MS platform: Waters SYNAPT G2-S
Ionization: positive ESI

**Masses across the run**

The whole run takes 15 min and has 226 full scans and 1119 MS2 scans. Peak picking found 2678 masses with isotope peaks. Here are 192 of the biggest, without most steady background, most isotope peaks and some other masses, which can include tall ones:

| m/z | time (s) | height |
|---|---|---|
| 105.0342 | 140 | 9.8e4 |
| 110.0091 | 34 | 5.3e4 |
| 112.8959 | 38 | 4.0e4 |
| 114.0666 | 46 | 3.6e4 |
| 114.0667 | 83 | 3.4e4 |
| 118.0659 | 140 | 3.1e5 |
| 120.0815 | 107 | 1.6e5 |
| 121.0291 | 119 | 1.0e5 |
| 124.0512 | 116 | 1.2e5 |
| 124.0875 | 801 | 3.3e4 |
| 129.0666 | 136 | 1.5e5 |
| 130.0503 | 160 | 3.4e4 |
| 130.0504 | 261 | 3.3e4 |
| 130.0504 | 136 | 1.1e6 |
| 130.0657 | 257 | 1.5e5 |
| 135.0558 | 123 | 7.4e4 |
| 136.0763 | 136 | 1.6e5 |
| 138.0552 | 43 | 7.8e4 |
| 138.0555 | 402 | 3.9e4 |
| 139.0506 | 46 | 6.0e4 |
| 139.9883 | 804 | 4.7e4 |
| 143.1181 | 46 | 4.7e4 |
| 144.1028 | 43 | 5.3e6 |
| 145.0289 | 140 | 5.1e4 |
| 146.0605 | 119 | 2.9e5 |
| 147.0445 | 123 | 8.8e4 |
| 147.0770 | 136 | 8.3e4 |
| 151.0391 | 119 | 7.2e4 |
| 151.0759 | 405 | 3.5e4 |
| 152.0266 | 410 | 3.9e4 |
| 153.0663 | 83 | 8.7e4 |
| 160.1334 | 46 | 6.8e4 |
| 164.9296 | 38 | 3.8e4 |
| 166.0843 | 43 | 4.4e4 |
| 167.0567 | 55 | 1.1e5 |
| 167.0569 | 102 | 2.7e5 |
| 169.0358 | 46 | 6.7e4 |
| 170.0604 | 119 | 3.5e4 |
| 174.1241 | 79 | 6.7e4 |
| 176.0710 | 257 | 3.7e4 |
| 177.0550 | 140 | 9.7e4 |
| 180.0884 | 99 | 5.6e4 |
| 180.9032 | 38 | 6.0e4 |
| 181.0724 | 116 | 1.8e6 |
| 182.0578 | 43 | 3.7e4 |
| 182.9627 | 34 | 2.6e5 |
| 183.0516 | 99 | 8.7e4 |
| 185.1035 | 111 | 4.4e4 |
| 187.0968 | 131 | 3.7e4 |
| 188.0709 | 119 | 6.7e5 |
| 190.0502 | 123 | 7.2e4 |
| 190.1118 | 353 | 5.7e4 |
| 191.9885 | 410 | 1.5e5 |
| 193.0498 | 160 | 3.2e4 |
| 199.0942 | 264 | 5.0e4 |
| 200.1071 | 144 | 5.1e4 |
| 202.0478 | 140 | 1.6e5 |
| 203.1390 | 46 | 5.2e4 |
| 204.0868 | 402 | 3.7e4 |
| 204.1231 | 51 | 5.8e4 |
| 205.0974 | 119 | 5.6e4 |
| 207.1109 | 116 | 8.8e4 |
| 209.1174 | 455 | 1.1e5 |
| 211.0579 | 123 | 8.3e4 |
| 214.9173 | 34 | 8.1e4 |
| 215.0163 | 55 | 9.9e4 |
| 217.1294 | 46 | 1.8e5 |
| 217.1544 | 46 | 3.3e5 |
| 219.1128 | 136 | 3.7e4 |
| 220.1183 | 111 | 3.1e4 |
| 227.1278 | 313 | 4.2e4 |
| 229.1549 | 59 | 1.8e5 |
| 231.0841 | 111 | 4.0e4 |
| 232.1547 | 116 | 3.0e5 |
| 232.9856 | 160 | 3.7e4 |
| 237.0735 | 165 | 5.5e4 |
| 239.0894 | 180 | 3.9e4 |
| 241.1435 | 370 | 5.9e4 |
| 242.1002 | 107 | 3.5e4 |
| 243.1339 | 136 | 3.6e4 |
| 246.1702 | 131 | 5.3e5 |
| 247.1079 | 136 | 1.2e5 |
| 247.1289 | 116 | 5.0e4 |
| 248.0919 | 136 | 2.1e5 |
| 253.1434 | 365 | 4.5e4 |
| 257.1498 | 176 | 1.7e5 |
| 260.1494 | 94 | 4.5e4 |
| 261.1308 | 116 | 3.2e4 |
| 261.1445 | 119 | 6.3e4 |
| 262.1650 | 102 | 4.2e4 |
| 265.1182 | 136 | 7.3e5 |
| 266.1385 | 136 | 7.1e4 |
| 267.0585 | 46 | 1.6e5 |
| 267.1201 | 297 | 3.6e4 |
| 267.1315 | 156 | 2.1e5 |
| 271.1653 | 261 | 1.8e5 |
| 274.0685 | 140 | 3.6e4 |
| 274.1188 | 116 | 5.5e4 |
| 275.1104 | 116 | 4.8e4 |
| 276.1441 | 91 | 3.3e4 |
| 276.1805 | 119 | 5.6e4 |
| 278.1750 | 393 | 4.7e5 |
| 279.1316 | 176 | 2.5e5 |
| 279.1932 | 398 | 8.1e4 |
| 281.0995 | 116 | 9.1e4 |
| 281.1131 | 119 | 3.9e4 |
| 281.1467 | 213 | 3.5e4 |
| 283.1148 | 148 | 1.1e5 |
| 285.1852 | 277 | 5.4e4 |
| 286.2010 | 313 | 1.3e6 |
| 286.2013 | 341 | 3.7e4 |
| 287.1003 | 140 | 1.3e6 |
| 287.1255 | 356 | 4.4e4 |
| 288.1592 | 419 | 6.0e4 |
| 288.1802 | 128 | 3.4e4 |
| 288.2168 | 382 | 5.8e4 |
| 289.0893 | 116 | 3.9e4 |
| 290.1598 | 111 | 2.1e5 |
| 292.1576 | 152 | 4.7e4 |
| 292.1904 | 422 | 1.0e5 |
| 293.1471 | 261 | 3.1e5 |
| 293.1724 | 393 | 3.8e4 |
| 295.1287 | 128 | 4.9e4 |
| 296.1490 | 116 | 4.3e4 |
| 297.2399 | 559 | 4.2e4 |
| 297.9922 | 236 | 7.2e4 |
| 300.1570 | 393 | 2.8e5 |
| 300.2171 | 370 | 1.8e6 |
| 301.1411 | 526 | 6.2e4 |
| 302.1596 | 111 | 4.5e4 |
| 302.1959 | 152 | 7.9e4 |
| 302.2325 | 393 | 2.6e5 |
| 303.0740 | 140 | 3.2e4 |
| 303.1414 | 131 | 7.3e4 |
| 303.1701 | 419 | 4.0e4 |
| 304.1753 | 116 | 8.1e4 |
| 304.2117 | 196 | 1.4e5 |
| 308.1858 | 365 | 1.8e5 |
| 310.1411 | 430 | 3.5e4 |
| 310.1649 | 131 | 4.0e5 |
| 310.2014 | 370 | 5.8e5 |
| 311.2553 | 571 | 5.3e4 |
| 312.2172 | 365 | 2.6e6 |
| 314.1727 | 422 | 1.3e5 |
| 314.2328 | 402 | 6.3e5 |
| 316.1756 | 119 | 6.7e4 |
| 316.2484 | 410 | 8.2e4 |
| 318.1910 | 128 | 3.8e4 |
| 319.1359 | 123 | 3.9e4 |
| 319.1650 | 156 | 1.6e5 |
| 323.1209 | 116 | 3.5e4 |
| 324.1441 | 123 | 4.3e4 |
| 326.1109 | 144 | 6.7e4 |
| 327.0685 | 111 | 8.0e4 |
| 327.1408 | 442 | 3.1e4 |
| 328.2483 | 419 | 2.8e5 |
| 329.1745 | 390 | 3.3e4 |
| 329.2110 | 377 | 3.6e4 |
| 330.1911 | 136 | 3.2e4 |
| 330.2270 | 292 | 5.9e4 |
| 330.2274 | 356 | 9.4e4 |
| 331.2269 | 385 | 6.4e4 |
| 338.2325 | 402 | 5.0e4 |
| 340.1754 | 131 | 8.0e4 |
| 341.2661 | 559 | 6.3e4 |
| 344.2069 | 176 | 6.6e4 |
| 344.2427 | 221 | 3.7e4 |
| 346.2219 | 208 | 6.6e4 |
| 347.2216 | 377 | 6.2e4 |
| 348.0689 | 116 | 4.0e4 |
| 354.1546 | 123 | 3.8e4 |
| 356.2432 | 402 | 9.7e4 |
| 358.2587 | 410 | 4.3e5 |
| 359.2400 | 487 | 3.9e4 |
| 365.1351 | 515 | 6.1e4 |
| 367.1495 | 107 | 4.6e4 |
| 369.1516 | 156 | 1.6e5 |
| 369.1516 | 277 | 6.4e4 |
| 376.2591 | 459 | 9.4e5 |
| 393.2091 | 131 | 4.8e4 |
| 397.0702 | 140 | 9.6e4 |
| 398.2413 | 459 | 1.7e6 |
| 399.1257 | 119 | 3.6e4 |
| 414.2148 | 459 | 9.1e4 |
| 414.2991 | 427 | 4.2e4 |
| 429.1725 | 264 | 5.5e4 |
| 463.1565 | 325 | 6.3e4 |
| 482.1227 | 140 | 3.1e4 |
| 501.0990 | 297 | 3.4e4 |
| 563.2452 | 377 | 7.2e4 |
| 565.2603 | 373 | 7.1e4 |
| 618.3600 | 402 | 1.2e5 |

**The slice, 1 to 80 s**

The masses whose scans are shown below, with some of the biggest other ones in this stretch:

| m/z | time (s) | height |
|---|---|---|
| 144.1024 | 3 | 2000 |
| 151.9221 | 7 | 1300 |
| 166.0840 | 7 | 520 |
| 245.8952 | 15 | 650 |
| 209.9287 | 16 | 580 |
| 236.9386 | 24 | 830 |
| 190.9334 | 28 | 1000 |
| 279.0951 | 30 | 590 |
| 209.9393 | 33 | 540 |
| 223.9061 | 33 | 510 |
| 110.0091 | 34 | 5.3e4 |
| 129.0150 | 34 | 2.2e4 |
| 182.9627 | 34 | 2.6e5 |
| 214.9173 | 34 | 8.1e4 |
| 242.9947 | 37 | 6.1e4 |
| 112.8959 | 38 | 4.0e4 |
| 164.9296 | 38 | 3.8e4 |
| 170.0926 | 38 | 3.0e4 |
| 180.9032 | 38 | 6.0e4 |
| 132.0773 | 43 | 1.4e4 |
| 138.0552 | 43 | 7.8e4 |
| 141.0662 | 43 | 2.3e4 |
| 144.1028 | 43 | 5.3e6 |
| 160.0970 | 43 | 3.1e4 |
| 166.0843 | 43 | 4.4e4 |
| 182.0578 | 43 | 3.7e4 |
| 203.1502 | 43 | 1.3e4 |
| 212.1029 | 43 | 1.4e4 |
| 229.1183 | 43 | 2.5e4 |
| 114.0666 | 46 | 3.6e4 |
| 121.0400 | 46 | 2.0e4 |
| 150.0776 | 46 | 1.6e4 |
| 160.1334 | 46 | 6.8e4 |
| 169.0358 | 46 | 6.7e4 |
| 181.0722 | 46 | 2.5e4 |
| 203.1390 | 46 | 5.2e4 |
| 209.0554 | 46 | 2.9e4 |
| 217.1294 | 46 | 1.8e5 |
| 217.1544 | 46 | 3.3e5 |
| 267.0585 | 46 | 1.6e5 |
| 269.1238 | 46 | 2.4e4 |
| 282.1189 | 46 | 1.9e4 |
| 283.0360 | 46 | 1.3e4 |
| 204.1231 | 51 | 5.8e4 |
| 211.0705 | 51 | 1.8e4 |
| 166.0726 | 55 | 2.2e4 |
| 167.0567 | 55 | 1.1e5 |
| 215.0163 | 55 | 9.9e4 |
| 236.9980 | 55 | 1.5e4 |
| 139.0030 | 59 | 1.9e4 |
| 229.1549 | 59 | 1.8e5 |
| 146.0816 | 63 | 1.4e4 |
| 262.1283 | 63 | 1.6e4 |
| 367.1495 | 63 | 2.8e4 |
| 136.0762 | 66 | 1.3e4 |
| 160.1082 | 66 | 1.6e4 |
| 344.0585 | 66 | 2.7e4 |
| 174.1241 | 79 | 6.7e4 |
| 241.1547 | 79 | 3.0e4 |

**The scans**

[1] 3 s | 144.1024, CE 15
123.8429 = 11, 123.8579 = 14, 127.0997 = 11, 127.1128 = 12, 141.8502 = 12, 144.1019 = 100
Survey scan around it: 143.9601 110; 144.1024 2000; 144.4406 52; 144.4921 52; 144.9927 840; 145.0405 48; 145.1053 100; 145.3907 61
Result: Tentative composition C7H14NO2+.

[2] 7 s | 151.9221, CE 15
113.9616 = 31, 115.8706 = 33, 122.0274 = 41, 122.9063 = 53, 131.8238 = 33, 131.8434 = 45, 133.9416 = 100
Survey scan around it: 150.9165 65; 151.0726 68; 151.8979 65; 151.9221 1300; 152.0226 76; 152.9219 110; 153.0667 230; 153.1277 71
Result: Reads as inorganic or metal-containing ion. A better scan would help confirm this. (p = 0.78)

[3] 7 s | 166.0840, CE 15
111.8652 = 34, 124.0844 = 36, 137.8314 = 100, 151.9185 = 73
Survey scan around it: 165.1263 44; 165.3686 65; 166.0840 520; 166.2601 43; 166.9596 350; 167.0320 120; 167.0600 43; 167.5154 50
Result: Tentative composition C7H13NNaO2+. This ion alone may not settle the call. Some main peaks are unassigned, so the spectrum may be mixed. The spectrum may be mixed.

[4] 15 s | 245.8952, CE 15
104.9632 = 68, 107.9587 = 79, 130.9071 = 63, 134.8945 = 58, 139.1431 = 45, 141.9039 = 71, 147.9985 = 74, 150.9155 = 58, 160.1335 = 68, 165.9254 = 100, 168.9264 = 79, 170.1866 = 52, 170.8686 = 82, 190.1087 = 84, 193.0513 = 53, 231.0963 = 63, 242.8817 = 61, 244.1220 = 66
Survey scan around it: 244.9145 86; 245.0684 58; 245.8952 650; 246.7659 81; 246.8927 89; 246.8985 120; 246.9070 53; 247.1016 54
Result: Reads as inorganic or metal-containing ion. A better scan would help confirm this. (p = 0.78)

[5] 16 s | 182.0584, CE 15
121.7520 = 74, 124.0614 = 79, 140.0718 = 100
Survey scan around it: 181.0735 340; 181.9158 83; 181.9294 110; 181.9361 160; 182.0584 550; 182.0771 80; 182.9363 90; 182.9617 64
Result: Tentative composition C7H13KNO2+. This ion alone may not settle the call. Some main peaks are unassigned, so the spectrum may be mixed. The spectrum may be mixed.

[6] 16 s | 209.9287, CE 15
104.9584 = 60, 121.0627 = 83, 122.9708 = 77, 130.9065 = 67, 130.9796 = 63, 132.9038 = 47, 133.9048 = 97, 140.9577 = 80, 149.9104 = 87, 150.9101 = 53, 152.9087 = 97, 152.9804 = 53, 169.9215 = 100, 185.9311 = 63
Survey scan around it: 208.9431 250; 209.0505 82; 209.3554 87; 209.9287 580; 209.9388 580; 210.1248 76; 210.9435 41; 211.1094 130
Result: Reads as inorganic or metal-containing ion. A better scan would help confirm this. (p = 0.78) The spectrum may be mixed.

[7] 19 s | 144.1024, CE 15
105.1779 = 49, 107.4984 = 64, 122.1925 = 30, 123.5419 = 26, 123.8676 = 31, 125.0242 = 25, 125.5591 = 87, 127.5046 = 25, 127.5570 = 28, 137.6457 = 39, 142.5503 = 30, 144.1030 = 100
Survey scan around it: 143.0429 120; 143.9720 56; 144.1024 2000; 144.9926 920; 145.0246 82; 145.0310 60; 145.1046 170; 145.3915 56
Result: Elutes with scan 5, and the two masses fit one molecule, C7H13NO2, as [M+K]+ there and [M+H]+ here. That would make the ion C7H14NO2+.

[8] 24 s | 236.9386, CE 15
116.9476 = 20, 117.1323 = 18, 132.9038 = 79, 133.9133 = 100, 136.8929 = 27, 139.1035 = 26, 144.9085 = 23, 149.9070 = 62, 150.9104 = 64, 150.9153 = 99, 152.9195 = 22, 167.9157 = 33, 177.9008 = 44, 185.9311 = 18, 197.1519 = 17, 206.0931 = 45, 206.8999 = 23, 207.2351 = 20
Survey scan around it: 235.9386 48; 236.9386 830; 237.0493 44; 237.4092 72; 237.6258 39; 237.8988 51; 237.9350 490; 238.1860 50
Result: Reads as inorganic or metal-containing ion. A better scan would help confirm this. (p = 0.78)

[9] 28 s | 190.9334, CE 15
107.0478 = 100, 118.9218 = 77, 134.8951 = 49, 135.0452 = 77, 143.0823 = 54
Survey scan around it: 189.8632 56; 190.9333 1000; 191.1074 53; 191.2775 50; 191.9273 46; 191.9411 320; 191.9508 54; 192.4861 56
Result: Reads as inorganic or metal-containing ion. A better scan would help confirm this. (p = 0.78)

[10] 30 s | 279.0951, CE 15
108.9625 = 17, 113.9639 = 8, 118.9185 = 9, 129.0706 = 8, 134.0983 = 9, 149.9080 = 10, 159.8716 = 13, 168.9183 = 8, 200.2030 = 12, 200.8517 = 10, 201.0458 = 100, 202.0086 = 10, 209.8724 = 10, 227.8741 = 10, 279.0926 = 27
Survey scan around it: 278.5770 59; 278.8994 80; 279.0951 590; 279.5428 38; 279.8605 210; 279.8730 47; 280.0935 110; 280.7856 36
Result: Tentatively Triphenylphosphine oxide, O=P(c1ccccc1)(c1ccccc1)c1ccccc1 (C18H15OP, [M+H]+). A better scan would help confirm this. (p = 0.57).
Structure candidates for C18H15OP [M+H]+, most likely first:
Triphenylphosphine oxide, O=P(c1ccccc1)(c1ccccc1)c1ccccc1 (0.57)
none of these (0.43)
Peak assignments:
201.0458: C12H10OP+ (C6H6 lost)
279.0926: precursor

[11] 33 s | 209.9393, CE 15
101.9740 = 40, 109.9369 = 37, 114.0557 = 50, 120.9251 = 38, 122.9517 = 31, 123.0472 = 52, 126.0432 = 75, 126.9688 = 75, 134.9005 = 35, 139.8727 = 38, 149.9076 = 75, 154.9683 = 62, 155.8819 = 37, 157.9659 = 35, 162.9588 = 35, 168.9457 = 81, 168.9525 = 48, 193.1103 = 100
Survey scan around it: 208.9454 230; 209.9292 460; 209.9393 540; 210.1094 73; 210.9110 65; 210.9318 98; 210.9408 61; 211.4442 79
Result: Reads as inorganic or metal-containing ion. A better scan would help confirm this. (p = 0.78) The spectrum may be mixed.

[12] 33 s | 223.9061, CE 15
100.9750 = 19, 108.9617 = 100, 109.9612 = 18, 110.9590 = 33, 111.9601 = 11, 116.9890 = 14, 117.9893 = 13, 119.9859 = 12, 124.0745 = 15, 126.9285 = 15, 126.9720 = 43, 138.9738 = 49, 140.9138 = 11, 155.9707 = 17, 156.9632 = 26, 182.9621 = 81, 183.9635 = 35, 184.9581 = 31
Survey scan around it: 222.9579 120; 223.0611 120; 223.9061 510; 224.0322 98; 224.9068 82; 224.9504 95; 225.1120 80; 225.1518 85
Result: Reads as inorganic or metal-containing ion. (p = 0.80) The spectrum may be mixed.

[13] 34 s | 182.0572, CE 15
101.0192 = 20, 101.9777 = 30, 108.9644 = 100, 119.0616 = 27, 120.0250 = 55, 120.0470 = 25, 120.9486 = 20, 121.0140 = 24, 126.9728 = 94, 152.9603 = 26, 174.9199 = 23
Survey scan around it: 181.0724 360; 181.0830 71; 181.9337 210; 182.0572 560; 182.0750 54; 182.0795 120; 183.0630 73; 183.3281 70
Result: The ion is C7H13KNO2+. This ion alone may not settle the call. Some main peaks are unassigned, so the spectrum may be mixed. The spectrum may be mixed.

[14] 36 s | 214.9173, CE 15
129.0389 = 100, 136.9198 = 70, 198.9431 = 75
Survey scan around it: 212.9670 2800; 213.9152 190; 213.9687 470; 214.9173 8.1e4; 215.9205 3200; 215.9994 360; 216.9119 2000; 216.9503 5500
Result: Reads as inorganic or metal-containing ion. A better scan would help confirm this. (p = 0.78)

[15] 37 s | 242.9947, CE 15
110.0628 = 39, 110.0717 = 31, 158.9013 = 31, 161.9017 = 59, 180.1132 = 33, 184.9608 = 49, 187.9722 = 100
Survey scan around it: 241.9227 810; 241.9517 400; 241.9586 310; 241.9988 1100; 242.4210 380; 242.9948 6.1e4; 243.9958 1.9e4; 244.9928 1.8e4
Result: Reads as inorganic or metal-containing ion. A better scan would help confirm this. (p = 0.78)

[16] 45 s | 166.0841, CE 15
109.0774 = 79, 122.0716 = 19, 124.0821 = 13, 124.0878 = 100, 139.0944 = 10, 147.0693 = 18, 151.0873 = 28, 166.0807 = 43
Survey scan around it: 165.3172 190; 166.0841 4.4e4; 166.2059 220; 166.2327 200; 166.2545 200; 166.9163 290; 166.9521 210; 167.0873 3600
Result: This mass peaks at the same time as that of scan 5, and together they fit one molecule, C7H13NO2, as [M+K]+ there and [M+Na]+ here. The ion is then C7H13NNaO2+.

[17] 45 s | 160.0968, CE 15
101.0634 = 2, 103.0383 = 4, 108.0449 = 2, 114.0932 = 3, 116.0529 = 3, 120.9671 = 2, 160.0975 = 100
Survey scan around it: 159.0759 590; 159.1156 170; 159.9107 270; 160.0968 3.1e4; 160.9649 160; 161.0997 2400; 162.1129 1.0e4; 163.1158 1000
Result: Tentative composition C7H14NO3+.

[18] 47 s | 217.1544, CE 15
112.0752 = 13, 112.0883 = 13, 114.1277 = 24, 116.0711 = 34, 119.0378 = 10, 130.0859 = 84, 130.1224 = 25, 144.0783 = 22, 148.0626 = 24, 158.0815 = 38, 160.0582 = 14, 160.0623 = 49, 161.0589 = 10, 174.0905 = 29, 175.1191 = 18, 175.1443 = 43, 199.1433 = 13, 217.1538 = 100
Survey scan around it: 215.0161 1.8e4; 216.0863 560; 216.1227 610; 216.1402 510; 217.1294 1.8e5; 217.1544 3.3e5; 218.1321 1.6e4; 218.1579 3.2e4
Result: Ion C10H21N2O3+, likely [M+H]+ of C10H20N2O3; structure open. (p = 0.88). Class: Carboxylic acids and derivatives. A better scan would help confirm this.
Structure candidates for C10H20N2O3 [M+H]+, most likely first:
CC(=O)NC(CCCNC(C)C)C(=O)O (in silico) (0.17)
none of these (0.83)
Peak assignments:
112.0752: C6H10NO+ (C4H11NO2 lost)
114.1277: C7H16N+ (C3H5NO3 lost)
116.0711: C5H10NO2+ (C5H11NO lost)
130.0859: C6H12NO2+ (C4H9NO lost)
130.1224: C7H16NO+ (C3H5NO2 lost)
158.0815: C7H12NO3+ (C3H9N lost)
175.1443: C8H19N2O2+ (C2H2O lost)
199.1433: C10H19N2O2+ (H2O lost)
217.1538: precursor

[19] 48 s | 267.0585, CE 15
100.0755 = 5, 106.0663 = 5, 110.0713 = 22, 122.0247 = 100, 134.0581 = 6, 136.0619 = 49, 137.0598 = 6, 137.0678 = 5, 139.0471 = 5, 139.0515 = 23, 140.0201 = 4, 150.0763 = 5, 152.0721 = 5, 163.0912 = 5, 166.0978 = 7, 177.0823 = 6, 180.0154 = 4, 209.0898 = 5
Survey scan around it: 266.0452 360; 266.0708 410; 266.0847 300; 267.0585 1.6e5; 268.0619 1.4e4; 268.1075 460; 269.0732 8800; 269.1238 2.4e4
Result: Candidate ion formulas, none certain: C9H12N2NaO6+ 0.20.

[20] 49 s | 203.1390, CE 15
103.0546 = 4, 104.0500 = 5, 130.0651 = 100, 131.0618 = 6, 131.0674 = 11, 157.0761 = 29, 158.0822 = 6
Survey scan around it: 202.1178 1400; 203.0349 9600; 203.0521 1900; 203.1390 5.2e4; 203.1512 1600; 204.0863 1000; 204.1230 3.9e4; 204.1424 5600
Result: Tentative composition C9H19N2O3+. A better scan would help confirm this. Some main peaks are unassigned, so the spectrum may be mixed.

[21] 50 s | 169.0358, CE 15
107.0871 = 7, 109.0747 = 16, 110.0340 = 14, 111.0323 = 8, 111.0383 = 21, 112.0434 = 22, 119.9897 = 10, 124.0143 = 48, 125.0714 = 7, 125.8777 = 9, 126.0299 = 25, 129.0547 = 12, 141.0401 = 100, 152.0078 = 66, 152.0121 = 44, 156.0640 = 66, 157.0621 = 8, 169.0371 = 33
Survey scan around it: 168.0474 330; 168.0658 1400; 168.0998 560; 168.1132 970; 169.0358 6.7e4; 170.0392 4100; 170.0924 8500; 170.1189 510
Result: Tentatively Uric acid, O=c1[nH]c(=O)c2[nH]c(O)nc2[nH]1 (C5H4N4O3, [M+H]+). (p = 0.61). Class: Imidazopyrimidines.
Structure candidates for C5H4N4O3 [M+H]+, most likely first:
Uric acid, O=c1[nH]c(=O)c2[nH]c(O)nc2[nH]1 (0.61)
7-hydroxy-3H-purine-2,6-dione, O=c1[nH]c(=O)c2c(ncn2O)[nH]1 (0.05)
none of these (0.34)
Peak assignments:
110.0340: C4H4N3O+ (CHNO2 lost)
124.0143: C4H2N3O2+ (CH3NO lost)
126.0299: C4H4N3O2+ (HNCO lost)
141.0401: C4H5N4O2+ (CO lost)
169.0371: precursor

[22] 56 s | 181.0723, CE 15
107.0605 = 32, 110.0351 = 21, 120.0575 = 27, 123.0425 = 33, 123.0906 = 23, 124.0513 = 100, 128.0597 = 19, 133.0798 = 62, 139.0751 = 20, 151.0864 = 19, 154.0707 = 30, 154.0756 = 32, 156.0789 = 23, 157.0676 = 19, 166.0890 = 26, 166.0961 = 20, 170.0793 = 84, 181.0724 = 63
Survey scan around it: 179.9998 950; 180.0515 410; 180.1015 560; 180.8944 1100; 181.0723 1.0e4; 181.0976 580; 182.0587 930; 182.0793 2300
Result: Tentative composition C7H9N4O2+. A better scan would help confirm this. Some main peaks are unassigned, so the spectrum may be mixed.

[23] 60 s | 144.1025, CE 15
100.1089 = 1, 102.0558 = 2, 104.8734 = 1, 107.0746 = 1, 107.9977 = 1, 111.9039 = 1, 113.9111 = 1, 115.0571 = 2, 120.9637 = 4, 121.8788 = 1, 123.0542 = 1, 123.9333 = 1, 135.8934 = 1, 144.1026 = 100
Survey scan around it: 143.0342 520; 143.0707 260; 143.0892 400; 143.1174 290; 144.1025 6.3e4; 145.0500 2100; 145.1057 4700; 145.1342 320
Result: This mass peaks at the same time as that of scan 5, and together they fit one molecule, C7H13NO2, as [M+K]+ there and [M+H]+ here. The ion is then C7H14NO2+.

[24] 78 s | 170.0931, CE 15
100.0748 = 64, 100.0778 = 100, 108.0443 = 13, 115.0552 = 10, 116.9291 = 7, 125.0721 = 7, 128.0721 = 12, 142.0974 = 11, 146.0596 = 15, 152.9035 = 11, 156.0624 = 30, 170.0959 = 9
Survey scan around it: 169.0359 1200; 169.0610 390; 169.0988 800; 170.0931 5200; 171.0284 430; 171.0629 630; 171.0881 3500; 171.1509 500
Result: The ion is C7H12N3O2+. A better scan would help confirm this. Some main peaks are unassigned, so the spectrum may be mixed.

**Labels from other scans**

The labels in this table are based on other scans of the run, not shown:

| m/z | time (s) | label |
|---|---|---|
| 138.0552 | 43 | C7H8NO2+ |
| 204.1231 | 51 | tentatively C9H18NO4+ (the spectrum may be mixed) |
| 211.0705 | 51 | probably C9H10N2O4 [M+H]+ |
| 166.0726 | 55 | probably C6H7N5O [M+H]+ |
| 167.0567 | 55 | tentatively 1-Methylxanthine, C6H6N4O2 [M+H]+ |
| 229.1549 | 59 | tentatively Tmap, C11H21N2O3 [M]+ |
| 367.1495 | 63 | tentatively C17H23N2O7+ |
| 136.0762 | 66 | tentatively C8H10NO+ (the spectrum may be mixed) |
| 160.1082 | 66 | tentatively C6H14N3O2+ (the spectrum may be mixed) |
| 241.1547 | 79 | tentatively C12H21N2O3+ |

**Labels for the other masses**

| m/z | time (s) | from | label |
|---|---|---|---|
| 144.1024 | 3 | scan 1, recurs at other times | tentatively C7H14NO2+ (perhaps background, or a peak's tail) |
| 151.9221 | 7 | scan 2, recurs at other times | probably an inorganic or metal-containing ion (perhaps background, or a peak's tail) |
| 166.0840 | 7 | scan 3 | tentatively C7H13NNaO2+ (the spectrum may be mixed) |
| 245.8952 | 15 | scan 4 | probably an inorganic or metal-containing ion |
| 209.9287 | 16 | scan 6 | probably an inorganic or metal-containing ion |
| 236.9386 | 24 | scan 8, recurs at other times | probably an inorganic or metal-containing ion (perhaps background, or a peak's tail) |
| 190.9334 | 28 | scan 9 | probably an inorganic or metal-containing ion |
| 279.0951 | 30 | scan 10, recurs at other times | tentatively Triphenylphosphine oxide, C18H15OP [M+H]+, usually a lab contaminant (perhaps background, or a peak's tail) |
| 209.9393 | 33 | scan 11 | probably an inorganic or metal-containing ion |
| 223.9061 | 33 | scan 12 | probably an inorganic or metal-containing ion |
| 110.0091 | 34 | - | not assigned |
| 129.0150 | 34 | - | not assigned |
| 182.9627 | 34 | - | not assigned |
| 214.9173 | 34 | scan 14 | probably an inorganic or metal-containing ion |
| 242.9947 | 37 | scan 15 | probably an inorganic or metal-containing ion |
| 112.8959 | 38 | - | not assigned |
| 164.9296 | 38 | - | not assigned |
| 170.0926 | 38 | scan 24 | probably C7H12N3O2+ (the spectrum may be mixed) |
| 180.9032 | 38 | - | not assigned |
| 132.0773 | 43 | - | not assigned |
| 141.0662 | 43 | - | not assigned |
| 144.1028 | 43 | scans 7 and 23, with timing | probably [M+H]+ of the molecule that gives 166.0843 (tentatively C7H13NO2) |
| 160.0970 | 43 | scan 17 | tentatively C7H14NO3+ |
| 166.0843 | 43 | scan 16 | tentatively C7H13NNaO2+ (the spectrum may be mixed), which with 144.1028 and 182.0578 fits [M+Na]+ of C7H13NO2 |
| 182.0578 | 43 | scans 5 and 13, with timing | probably [M+K]+ of the molecule that gives 166.0843 (tentatively C7H13NO2) |
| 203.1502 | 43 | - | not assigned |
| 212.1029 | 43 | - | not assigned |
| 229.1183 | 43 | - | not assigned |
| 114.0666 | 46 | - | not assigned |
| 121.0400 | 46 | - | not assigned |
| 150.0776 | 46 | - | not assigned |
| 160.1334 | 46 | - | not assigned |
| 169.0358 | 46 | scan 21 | tentatively Uric acid, C5H4N4O3 [M+H]+ |
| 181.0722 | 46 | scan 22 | tentatively C7H9N4O2+ (the spectrum may be mixed) |
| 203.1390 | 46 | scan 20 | tentatively C9H19N2O3+ (the spectrum may be mixed) |
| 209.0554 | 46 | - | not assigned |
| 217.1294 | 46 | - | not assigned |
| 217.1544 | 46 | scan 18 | probably C10H20N2O3 [M+H]+ |
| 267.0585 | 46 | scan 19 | not assigned |
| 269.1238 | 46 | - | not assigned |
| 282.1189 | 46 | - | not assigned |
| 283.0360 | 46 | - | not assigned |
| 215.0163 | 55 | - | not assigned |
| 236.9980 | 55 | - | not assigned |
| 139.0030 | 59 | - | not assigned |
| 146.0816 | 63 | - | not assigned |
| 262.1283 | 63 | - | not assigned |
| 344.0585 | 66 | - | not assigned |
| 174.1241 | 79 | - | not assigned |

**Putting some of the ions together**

- At 43 s, 3 masses probably come from one molecule, C7H13NO2: 166.0843 [M+Na]+, 144.1028 [M+H]+ and 182.0578 [M+K]+.